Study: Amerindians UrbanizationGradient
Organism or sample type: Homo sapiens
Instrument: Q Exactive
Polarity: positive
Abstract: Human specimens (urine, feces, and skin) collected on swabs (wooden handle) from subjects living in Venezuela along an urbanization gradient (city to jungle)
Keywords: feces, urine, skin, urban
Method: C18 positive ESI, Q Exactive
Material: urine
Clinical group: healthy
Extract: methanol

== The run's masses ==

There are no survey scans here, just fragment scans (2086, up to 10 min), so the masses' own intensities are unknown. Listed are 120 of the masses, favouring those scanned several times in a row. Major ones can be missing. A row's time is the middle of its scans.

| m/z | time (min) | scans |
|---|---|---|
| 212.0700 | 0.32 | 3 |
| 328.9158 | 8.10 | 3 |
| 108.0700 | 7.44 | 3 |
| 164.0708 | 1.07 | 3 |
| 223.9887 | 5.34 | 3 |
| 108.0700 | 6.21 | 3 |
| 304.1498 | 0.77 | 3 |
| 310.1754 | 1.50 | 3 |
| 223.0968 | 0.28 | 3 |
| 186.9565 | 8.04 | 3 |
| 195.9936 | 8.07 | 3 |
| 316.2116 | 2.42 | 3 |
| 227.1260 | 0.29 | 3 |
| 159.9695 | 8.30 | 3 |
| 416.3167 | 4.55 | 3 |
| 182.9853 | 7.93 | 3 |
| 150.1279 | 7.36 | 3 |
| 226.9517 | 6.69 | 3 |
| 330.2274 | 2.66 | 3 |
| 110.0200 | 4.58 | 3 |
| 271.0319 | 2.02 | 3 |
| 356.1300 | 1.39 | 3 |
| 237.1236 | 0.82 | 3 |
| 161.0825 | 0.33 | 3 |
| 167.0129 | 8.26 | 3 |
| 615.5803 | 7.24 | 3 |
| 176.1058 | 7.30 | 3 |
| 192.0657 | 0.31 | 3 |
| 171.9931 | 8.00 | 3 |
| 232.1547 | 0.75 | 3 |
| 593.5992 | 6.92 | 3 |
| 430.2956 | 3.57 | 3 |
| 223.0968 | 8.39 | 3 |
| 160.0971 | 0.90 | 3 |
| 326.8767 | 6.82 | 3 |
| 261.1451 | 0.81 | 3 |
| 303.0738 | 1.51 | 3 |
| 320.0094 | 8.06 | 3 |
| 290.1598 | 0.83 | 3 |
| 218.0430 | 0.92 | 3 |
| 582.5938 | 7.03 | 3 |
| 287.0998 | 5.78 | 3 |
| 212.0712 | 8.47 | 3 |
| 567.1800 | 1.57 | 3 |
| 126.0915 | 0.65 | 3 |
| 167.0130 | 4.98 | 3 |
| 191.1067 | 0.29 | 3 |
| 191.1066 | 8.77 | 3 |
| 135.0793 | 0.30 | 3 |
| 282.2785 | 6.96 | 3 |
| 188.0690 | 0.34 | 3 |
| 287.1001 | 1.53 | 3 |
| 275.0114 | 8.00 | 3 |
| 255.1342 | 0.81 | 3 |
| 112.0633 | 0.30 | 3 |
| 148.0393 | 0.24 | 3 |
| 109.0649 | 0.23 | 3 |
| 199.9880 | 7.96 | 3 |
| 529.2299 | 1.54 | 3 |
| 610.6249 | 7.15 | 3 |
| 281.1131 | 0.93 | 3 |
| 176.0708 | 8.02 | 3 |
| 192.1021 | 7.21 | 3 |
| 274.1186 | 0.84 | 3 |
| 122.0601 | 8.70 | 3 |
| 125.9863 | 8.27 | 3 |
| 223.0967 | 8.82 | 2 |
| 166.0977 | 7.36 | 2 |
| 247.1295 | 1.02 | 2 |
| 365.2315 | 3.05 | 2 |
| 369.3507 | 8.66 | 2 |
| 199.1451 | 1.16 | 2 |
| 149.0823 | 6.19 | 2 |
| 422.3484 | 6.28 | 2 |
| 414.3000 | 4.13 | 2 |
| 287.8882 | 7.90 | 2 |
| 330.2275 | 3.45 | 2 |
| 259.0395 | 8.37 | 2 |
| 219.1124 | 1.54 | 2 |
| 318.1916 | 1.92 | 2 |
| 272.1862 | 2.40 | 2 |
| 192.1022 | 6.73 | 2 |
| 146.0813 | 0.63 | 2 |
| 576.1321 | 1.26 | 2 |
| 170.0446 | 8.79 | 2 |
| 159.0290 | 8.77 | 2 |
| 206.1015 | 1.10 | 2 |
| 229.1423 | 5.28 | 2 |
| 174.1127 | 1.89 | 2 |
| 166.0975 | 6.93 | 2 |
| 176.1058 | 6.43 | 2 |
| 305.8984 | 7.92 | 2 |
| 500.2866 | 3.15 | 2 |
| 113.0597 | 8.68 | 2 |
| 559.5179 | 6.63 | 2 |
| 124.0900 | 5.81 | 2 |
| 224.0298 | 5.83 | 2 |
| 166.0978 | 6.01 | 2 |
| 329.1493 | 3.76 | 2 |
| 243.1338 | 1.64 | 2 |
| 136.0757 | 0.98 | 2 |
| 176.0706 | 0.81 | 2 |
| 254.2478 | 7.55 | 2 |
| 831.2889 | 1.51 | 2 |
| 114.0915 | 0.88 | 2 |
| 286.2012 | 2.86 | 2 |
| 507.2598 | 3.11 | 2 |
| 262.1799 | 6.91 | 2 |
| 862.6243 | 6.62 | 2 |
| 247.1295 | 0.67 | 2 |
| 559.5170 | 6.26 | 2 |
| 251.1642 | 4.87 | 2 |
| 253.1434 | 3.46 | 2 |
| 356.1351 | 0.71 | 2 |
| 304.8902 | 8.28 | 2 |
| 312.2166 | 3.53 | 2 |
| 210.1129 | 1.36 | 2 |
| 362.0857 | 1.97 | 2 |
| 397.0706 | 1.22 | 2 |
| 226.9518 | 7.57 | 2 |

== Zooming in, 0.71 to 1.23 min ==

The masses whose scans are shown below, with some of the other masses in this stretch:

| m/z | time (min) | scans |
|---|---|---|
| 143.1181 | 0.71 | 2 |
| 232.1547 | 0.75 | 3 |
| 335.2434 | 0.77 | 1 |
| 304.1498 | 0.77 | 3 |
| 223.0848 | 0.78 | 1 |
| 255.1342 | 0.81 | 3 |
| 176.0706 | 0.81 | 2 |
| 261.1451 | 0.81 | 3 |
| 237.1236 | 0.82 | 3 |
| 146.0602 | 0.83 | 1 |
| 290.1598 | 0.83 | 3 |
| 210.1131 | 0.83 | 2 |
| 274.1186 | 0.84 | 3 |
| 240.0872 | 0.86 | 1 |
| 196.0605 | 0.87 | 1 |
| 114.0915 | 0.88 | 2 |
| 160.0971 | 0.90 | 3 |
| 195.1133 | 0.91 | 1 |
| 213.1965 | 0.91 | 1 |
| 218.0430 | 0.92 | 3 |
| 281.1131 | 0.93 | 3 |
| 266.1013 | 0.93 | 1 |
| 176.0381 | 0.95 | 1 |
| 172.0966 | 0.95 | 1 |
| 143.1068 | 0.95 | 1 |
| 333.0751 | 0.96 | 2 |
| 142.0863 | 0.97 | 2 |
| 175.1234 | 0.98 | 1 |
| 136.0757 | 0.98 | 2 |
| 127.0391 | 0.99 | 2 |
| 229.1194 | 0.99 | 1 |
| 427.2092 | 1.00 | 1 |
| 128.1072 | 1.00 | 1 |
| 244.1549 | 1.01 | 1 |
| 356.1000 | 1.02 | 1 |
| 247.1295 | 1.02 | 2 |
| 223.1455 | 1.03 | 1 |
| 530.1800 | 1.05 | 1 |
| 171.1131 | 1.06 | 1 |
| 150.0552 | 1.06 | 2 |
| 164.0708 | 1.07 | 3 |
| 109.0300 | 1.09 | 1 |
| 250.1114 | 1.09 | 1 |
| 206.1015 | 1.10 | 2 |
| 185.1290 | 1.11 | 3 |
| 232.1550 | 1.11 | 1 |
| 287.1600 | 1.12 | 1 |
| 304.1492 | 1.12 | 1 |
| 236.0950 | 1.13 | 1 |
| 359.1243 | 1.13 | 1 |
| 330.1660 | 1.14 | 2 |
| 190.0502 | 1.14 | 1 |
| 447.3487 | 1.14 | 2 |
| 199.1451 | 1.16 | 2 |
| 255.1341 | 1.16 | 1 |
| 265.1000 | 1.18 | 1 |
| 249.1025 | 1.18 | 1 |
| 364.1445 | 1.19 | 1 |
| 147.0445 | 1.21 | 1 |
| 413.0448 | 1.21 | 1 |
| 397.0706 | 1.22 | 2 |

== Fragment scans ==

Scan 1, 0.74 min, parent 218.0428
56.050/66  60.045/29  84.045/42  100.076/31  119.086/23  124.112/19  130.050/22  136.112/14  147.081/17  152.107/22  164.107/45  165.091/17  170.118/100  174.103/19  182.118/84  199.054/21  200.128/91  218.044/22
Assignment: Low-mass fragments fit 130.050 C5H8NO3+, 84.045 C4H6NO+, 60.045 C2H6NO+, 56.050 C3H6N+. Commonly read as 84.045 (glutamate or glutamine fragment), though other structures fit. No formula scored well. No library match.

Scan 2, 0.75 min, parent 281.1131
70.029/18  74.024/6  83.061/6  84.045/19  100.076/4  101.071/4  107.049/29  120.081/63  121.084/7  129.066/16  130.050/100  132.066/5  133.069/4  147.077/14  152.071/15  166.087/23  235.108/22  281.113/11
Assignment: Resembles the [M+H]+ spectrum of FA 9:4 amide of glutamine (m/z 279.1339); the precursor differs by +O -CH2. That gives C13H16N2O5 ([M+H]+). Treat the relationship as a lead only.
Fragment ions: 281.113: C13H17N2O5+ precursor; 235.108: C12H15N2O3+; 152.071: C8H10NO2+; 147.077: C5H11N2O3+; 130.050: C5H8NO3+; 129.066: C5H9N2O2+; 120.081: C8H10N+; 107.049: C7H7O+; 101.071: C4H9N2O+; 84.045: C4H6NO+; 83.061: C4H7N2+

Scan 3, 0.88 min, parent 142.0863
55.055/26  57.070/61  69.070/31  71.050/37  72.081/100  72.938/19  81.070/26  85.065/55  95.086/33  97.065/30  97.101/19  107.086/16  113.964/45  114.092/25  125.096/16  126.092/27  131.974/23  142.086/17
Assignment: Ion C7H12NO2+, likely [M+H]+ of C7H11NO2; structure open. (p = 0.72).
Fragment ions: 142.086: C7H12NO2+ precursor; 114.092: C6H12NO+; 97.065: C6H9O+; 85.065: C5H9O+; 81.070: C6H9+; 72.081: C4H10N+; 71.050: C4H7O+; 69.070: C5H9+; 57.070: C4H9+; 55.055: C4H7+

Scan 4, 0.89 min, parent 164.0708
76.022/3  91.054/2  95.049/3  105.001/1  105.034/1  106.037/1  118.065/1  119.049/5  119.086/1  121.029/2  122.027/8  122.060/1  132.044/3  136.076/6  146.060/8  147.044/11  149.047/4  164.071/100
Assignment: Composition C9H10NO2+; not identified further. (p = 0.98).
Fragment ions: 164.071: C9H10NO2+ precursor; 149.047: C8H7NO2+•; 147.044: C9H7O2+; 146.060: C9H8NO+; 136.076: C8H10NO+; 132.044: C8H6NO+; 122.060: C7H8NO+; 121.029: C7H5O2+; 119.049: C8H7O+; 118.065: C8H8N+; 105.034: C7H5O+; 95.049: C6H7O+; 91.054: C7H7+

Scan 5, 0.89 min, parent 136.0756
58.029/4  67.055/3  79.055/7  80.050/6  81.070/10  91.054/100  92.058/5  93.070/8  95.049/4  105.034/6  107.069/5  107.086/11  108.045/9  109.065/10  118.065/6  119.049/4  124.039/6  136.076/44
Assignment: Composition C8H10NO+; not identified further. (p = 1.00).
Fragment ions: 136.076: C8H10NO+ precursor; 119.049: C8H7O+; 118.065: C8H8N+; 109.065: C7H9O+; 108.045: C6H6NO+; 105.034: C7H5O+; 93.070: C7H9+; 91.054: C7H7+; 81.070: C6H9+; 80.050: C5H6N+; 79.055: C6H7+

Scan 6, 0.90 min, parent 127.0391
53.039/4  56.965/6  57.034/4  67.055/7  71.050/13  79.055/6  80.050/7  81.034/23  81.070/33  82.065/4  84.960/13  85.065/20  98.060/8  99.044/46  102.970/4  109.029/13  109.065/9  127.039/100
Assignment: Composition C6H7O3+; not identified further. (p = 1.00).
Fragment ions: 127.039: C6H7O3+ precursor; 109.029: C6H5O2+; 99.044: C5H7O2+; 81.034: C5H5O+; 71.050: C4H7O+; 57.034: C3H5O+; 53.039: C4H5+

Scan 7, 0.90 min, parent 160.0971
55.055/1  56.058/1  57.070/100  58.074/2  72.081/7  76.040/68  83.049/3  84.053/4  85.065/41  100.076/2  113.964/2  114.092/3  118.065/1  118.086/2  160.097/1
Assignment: Ion C7H14NO3+, likely [M+H]+ of C7H13NO3; structure open. (p = 0.99).
Ranked candidates for C7H13NO3 [M+H]+: 0.18 Gly-C5:0, CCCCC(=O)NCC(=O)O; 0.08 Isovalerylglycine, CC(C)CC(=O)NCC(=O)O; 0.74 something else
Fragment ions: 160.097: C7H14NO3+ precursor; 85.065: C5H9O+; 76.040: C2H6NO2+; 72.081: C4H10N+; 57.070: C4H9+

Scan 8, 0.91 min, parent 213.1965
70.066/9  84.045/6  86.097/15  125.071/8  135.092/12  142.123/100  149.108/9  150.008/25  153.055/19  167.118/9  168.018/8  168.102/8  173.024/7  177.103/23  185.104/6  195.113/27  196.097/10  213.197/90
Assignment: Ion C12H25N2O+, likely [M+H]+ of C12H24N2O; structure open. (p = 0.79).
Fragment ions: 213.197: C12H25N2O+ precursor; 142.123: C8H16NO+; 86.097: C5H12N+; 84.045: C4H6NO+; 70.066: C4H8N+

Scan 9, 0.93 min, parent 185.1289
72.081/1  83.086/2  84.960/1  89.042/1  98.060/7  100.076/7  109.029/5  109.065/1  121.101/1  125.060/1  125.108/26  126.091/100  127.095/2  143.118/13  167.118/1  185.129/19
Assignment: Composition C9H17N2O2+; not identified further. (p = 0.93).
Fragment ions: 185.129: C9H17N2O2+ precursor; 143.118: C7H15N2O+; 126.091: C7H12NO+; 125.108: C7H13N2+; 100.076: C5H10NO+; 98.060: C5H8NO+

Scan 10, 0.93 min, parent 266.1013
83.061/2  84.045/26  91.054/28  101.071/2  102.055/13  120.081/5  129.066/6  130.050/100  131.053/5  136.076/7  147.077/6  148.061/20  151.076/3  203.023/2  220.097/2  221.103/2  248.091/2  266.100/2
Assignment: Putatively N-Phenylacetylglutamic acid (C13H15NO5, [M+H]+): O=C(O)CCC(NC(=O)Cc1ccccc1)C(=O)O.
Fragment ions: 266.100: C13H16NO5+ precursor; 220.097: C12H14NO3+; 148.061: C5H10NO4+ from *NC(CCC(=O)O)C(=O)O; 130.050: C5H8NO3+; 102.055: C4H8NO2+; 91.054: C7H7+ benzyl/tropylium; 84.045: C4H6NO+

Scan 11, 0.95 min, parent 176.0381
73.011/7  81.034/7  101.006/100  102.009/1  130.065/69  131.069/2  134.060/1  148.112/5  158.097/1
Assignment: Composition C6H10NO3S+; not identified further. (p = 0.99).
Fragment ions: 101.006: C4H5OS+; 81.034: C5H5O+; 73.011: C3H5S+

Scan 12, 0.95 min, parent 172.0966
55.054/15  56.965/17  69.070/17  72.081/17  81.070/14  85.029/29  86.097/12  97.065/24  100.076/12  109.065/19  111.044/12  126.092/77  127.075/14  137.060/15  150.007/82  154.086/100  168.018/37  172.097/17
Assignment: Composition C8H14NO3+; not identified further. (p = 1.00).
Fragment ions: 172.097: C8H14NO3+ precursor; 154.086: C8H12NO2+; 137.060: C8H9O2+; 127.075: C7H11O2+; 126.092: C7H12NO+; 111.044: C6H7O2+; 109.065: C7H9O+; 100.076: C5H10NO+; 97.065: C6H9O+; 86.097: C5H12N+; 85.029: C4H5O2+; 81.070: C6H9+; 72.081: C4H10N+; 69.070: C5H9+; 55.054: C4H7+

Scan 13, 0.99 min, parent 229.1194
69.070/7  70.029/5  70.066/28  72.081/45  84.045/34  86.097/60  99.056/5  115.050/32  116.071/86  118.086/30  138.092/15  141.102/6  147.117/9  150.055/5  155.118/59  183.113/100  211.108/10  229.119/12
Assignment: Ion C10H17N2O4+, likely [M+H]+ of C10H16N2O4; structure open. (p = 0.86). Class: Carboxylic acids and derivatives.
Ranked candidates for C10H16N2O4 [M+H]+: 0.23 Pyroglutamylvaline, CC(C)C(NC(=O)C1CCC(=O)N1)C(=O)O; 0.03 Hydroxyprolyl-Proline, O=C(O)C1CCCN1C(=O)C1CC(O)CN1; 0.03 CC(C)C(N)C(=O)N1C(=O)CCC1C(=O)O; 0.71 something else
Fragment ions: 229.119: C10H17N2O4+ precursor; 211.108: C10H15N2O3+; 183.113: C9H15N2O2+; 155.118: C8H15N2O+; 150.055: C8H8NO2+; 141.102: C7H13N2O+; 138.092: C8H12NO+; 118.086: C5H12NO2+; 116.071: C5H10NO2+; 115.050: C4H7N2O2+; 99.056: C4H7N2O+; 86.097: C5H12N+; 84.045: C4H6NO+; 72.081: C4H10N+; 70.066: C4H8N+; 70.029: C3H4NO+; 69.070: C5H9+

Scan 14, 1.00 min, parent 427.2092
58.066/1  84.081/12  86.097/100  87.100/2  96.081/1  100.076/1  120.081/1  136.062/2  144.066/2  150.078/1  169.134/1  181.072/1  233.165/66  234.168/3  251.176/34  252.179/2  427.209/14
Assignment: Neutral losses: C6H8O6 to 251.176. Low-mass fragments fit 86.097 C5H12N+, 84.081 C5H10N+. Commonly read as 86.097 (leucine or isoleucine immonium), though other structures fit. No formula scored well. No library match.

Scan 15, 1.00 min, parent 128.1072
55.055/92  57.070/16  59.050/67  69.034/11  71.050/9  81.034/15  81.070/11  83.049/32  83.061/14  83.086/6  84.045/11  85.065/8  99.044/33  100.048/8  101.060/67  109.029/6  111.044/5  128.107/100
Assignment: Composition C7H14NO+; not identified further. (p = 0.99).
Fragment ions: 128.107: C7H14NO+ precursor; 85.065: C5H9O+; 84.045: C4H6NO+; 83.086: C6H11+; 83.049: C5H7O+; 81.070: C6H9+; 71.050: C4H7O+; 69.034: C4H5O+; 59.050: C3H7O+; 57.070: C4H9+; 55.055: C4H7+

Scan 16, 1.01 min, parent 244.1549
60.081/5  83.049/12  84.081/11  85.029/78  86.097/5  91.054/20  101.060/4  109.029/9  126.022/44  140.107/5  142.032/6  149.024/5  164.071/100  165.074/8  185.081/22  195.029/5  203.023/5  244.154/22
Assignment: [M+H]+ of CAR 5:1, C12H21NO4 (rule-based lipid annotation).
Fragment ions: 244.154: C12H22NO4+ precursor; 185.081: C9H13O4+; 164.071: C9H10NO2+; 140.107: C8H14NO+; 109.029: C6H5O2+; 101.060: C5H9O2+; 91.054: C7H7+; 86.097: C5H12N+; 85.029: C4H5O2+; 84.081: C5H10N+; 83.049: C5H7O+; 60.081: C3H10N+

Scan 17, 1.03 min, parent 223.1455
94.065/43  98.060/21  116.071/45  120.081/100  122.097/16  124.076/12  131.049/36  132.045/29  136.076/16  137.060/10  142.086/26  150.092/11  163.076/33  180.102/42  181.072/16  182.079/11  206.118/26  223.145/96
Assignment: Composition C12H19N2O2+; not identified further. (p = 0.91).
Fragment ions: 223.145: C12H19N2O2+ precursor; 206.118: C12H16NO2+; 180.102: C10H14NO2+; 163.076: C10H11O2+; 150.092: C9H12NO+; 142.086: C7H12NO2+; 137.060: C8H9O2+; 136.076: C8H10NO+; 131.049: C9H7O+; 124.076: C7H10NO+; 122.097: C8H12N+; 120.081: C8H10N+; 116.071: C5H10NO2+; 98.060: C5H8NO+; 94.065: C6H8N+

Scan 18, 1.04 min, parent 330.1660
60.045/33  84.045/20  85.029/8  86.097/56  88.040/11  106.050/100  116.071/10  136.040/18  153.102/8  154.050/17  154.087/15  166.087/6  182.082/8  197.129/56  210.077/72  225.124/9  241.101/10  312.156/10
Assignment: Composition C14H24N3O6+; not identified further. (p = 0.97).
Fragment ions: 312.156: C14H22N3O5+; 225.124: C11H17N2O3+; 210.077: C10H12NO4+; 197.129: C10H17N2O2+; 182.082: C9H12NO3+; 166.087: C9H12NO2+; 154.087: C8H12NO2+; 154.050: C7H8NO3+; 153.102: C8H13N2O+; 136.040: C7H6NO2+; 116.071: C5H10NO2+; 106.050: C3H8NO3+; 88.040: C3H6NO2+; 86.097: C5H12N+; 85.029: C4H5O2+; 84.045: C4H6NO+; 60.045: C2H6NO+

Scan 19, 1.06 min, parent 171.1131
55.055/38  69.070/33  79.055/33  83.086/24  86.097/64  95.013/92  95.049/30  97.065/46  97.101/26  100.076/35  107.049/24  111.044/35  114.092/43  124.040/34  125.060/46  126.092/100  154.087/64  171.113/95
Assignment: Tentative composition C8H15N2O2+. (p = 0.89).
Fragment ions: 171.113: C8H15N2O2+ precursor; 154.087: C8H12NO2+; 126.092: C7H12NO+; 125.060: C7H9O2+; 114.092: C6H12NO+; 111.044: C6H7O2+; 107.049: C7H7O+; 100.076: C5H10NO+; 97.101: C7H13+; 97.065: C6H9O+; 95.049: C6H7O+; 86.097: C5H12N+; 83.086: C6H11+; 79.055: C6H7+; 69.070: C5H9+; 55.055: C4H7+

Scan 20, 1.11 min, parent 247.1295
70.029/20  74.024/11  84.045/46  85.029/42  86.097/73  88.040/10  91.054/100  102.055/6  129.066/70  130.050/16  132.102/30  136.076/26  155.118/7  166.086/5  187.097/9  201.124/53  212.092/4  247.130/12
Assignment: Ion C10H19N2O5+, likely [M+H]+ of C10H18N2O5; structure open. (p = 0.97).
Ranked candidates for C10H18N2O5 [M+H]+: 0.07 Asp-Ile, CCC(C)C(NC(=O)C(N)CC(=O)O)C(=O)O; 0.03 beta-Asp-Ile, CCC(C)C(NC(=O)CC(N)C(=O)O)C(=O)O; 0.03 beta-Aspartylleucine, CC(C)CC(NC(=O)CC(N)C(=O)O)C(=O)O; 0.87 something else
Fragment ions: 247.130: C10H19N2O5+ precursor; 212.092: C10H14NO4+; 201.124: C9H17N2O3+; 187.097: C9H15O4+; 166.086: C9H12NO2+; 155.118: C8H15N2O+; 136.076: C8H10NO+; 132.102: C6H14NO2+; 130.050: C5H8NO3+; 129.066: C5H9N2O2+; 102.055: C4H8NO2+; 91.054: C7H7+; 88.040: C3H6NO2+; 86.097: C5H12N+; 85.029: C4H5O2+; 84.045: C4H6NO+; 74.024: C2H4NO2+; 70.029: C3H4NO+

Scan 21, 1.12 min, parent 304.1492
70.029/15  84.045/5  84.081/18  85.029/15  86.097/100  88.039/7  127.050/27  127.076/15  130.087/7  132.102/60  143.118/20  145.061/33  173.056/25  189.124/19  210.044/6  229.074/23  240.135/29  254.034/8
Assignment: Ion C12H22N3O6+, likely [M+H]+ of C12H21N3O6; structure open. (p = 0.95).
Fragment ions: 240.135: C11H18N3O3+; 189.124: C8H17N2O3+; 173.056: C6H9N2O4+; 145.061: C5H9N2O3+; 143.118: C7H15N2O+; 132.102: C6H14NO2+; 130.087: C6H12NO2+; 127.076: C7H11O2+; 127.050: C5H7N2O2+; 88.039: C3H6NO2+; 86.097: C5H12N+; 85.029: C4H5O2+; 84.081: C5H10N+; 84.045: C4H6NO+; 70.029: C3H4NO+

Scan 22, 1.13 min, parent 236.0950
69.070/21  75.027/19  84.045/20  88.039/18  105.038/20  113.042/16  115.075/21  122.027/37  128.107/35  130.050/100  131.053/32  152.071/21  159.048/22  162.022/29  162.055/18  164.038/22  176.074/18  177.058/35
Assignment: Ion C9H18NO4S+, likely [M+H]+ of C9H17NO4S; structure open. (p = 0.94).
Ranked candidates for C9H17NO4S [M+H]+: 0.12 2-acetamido-3-(4-hydroxybutan-2-ylsulfanyl)propanoic acid, CC(=O)NC(CSC(C)CCO)C(=O)O; 0.05 CC(=O)NC(CSCC(C)CO)C(=O)O; 0.83 something else
Fragment ions: 177.058: C7H13O3S+; 176.074: C7H14NO2S+; 164.038: C5H10NO3S+; 162.022: C5H8NO3S+; 159.048: C7H11O2S+; 152.071: C8H10NO2+; 130.050: C5H8NO3+; 128.107: C7H14NO+; 122.027: C3H8NO2S+; 115.075: C6H11O2+; 113.042: C6H9S+; 105.038: C4H9OS+; 88.039: C3H6NO2+; 84.045: C4H6NO+; 75.027: C3H7S+; 69.070: C5H9+

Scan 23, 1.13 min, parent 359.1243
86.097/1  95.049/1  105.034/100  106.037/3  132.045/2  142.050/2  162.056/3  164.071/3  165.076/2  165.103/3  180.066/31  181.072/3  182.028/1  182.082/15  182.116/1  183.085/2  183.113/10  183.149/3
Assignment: Composition C18H19N2O6+; not identified further. (p = 1.00).
Fragment ions: 182.082: C9H12NO3+; 180.066: C9H10NO3+; 105.034: C7H5O+

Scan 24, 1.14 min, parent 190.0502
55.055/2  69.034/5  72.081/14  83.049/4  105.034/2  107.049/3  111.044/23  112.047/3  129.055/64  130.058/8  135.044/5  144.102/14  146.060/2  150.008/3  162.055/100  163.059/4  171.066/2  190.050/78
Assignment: Tentatively Kynurenic acid, O=C(O)c1cc(=O)c2ccccc2[nH]1 (C10H7NO3, [M+H]+).

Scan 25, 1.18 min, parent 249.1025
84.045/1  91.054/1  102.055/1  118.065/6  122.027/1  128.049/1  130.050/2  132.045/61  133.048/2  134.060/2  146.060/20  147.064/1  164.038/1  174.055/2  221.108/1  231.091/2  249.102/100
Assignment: Ion C16H13N2O+, likely [M+H]+ of C16H12N2O; structure open. (p = 0.94). Class: Indoles and derivatives.
Ranked candidates for C16H12N2O [M+H]+: 0.33 2-(1H-indol-3-yl)-1,2-dihydroindol-3-one, O=C1c2ccccc2NC1c1c[nH]c2ccccc12; 0.04 3-(1H-indol-3-yl)-1,3-dihydroindol-2-one, OC1=Nc2ccccc2C1c1c[nH]c2ccccc12 (in silico); 0.04 2-(1H-indol-3-ylmethylideneamino)benzaldehyde, O=Cc1ccccc1N=Cc1c[nH]c2ccccc12; 0.59 something else
Fragment ions: 249.102: C16H13N2O+ precursor; 146.060: C9H8NO+; 132.045: C8H6NO+; 118.065: C8H8N+

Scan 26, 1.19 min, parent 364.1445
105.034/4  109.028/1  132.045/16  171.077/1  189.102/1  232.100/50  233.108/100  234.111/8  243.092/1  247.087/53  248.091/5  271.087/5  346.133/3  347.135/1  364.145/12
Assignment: Ion C24H18N3O+, likely [M+H]+ of C24H17N3O; structure open. (p = 0.99).
Fragment ions: 364.145: C24H18N3O+ precursor; 271.087: C18H11N2O+; 247.087: C16H11N2O+; 233.108: C16H13N2+; 232.100: C16H12N2+•; 132.045: C8H6NO+

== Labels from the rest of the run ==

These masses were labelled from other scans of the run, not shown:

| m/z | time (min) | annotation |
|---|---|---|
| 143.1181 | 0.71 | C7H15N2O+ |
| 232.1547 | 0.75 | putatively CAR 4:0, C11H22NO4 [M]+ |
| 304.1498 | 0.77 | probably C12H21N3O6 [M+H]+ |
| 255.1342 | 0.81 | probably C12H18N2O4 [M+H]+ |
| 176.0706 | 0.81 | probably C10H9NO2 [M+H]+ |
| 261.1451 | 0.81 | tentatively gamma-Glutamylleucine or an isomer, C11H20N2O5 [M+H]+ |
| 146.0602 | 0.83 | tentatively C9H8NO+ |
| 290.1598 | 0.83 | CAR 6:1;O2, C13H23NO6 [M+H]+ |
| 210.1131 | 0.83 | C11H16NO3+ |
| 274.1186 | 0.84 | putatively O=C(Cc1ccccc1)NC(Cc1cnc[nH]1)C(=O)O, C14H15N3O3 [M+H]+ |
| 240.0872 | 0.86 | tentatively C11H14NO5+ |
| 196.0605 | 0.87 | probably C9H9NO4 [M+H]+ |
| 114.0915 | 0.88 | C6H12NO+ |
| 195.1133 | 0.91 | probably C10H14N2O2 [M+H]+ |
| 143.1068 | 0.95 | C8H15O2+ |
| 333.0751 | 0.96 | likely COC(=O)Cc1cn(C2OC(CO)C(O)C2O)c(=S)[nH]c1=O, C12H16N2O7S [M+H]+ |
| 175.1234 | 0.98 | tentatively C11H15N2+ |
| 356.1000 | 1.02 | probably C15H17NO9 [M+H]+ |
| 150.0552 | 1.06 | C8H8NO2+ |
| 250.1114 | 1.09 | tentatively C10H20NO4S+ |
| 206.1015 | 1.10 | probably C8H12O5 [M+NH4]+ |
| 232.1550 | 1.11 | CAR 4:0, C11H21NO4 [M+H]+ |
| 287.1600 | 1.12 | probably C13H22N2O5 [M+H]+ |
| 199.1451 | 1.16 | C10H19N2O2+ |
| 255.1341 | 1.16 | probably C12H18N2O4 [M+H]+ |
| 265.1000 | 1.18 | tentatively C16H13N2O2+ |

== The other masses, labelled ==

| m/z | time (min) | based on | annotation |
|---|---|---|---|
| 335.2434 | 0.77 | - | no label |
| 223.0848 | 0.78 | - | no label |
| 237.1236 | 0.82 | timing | probably [M+H-H2O]+ of the molecule that gives 255.1342 (C12H18N2O4) |
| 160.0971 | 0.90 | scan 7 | probably C7H13NO3 [M+H]+ |
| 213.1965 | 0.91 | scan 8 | probably C12H24N2O [M+H]+ |
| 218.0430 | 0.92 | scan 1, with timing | probably [M+Na]+ of the molecule that gives 196.0605 (C9H9NO4) |
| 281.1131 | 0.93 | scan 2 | probably C13H16N2O5 [M+H]+ |
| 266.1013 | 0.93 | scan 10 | putatively N-Phenylacetylglutamic acid, C13H15NO5 [M+H]+ |
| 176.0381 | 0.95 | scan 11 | C6H10NO3S+ |
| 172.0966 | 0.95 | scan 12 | C8H14NO3+ |
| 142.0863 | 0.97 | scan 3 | probably C7H11NO2 [M+H]+ |
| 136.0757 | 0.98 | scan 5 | C8H10NO+ |
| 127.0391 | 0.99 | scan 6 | C6H7O3+ |
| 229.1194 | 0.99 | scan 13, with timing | probably [M+H-H2O]+ of the molecule that gives 247.1295 (C10H18N2O5) |
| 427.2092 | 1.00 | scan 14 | no label |
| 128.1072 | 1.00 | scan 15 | C7H14NO+ |
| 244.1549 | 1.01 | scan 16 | CAR 5:1, C12H21NO4 [M+H]+ |
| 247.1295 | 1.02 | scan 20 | probably C10H18N2O5 [M+H]+ |
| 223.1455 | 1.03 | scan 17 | C12H19N2O2+ |
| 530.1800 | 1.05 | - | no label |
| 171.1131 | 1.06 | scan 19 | tentatively C8H15N2O2+ |
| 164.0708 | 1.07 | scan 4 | C9H10NO2+ |
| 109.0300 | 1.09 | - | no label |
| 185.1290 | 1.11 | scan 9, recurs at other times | C9H17N2O2+ (perhaps background, or a peak's tail) |
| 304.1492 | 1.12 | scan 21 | probably C12H21N3O6 [M+H]+ |
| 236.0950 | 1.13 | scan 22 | probably C9H17NO4S [M+H]+ |
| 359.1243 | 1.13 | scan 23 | C18H19N2O6+ |
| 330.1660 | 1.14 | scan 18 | C14H24N3O6+ |
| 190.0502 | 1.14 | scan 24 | tentatively Kynurenic acid, C10H7NO3 [M+H]+ |
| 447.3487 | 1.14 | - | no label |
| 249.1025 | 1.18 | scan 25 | probably C16H12N2O [M+H]+ |
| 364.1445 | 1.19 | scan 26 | probably C24H17N3O [M+H]+ |
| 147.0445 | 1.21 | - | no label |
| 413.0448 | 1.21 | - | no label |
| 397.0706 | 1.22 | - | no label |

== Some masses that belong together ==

- At 0.81 min, 2 masses probably come from one molecule, C12H18N2O4: 255.1342 [M+H]+ and 237.1236 [M+H-H2O]+.
- At 0.87 min, 2 masses probably come from one molecule, C9H9NO4: 196.0605 [M+H]+ and 218.0430 [M+Na]+.
- At 1.02 min, 2 masses probably come from one molecule, C10H18N2O5: 247.1295 [M+H]+ and 229.1194 [M+H-H2O]+.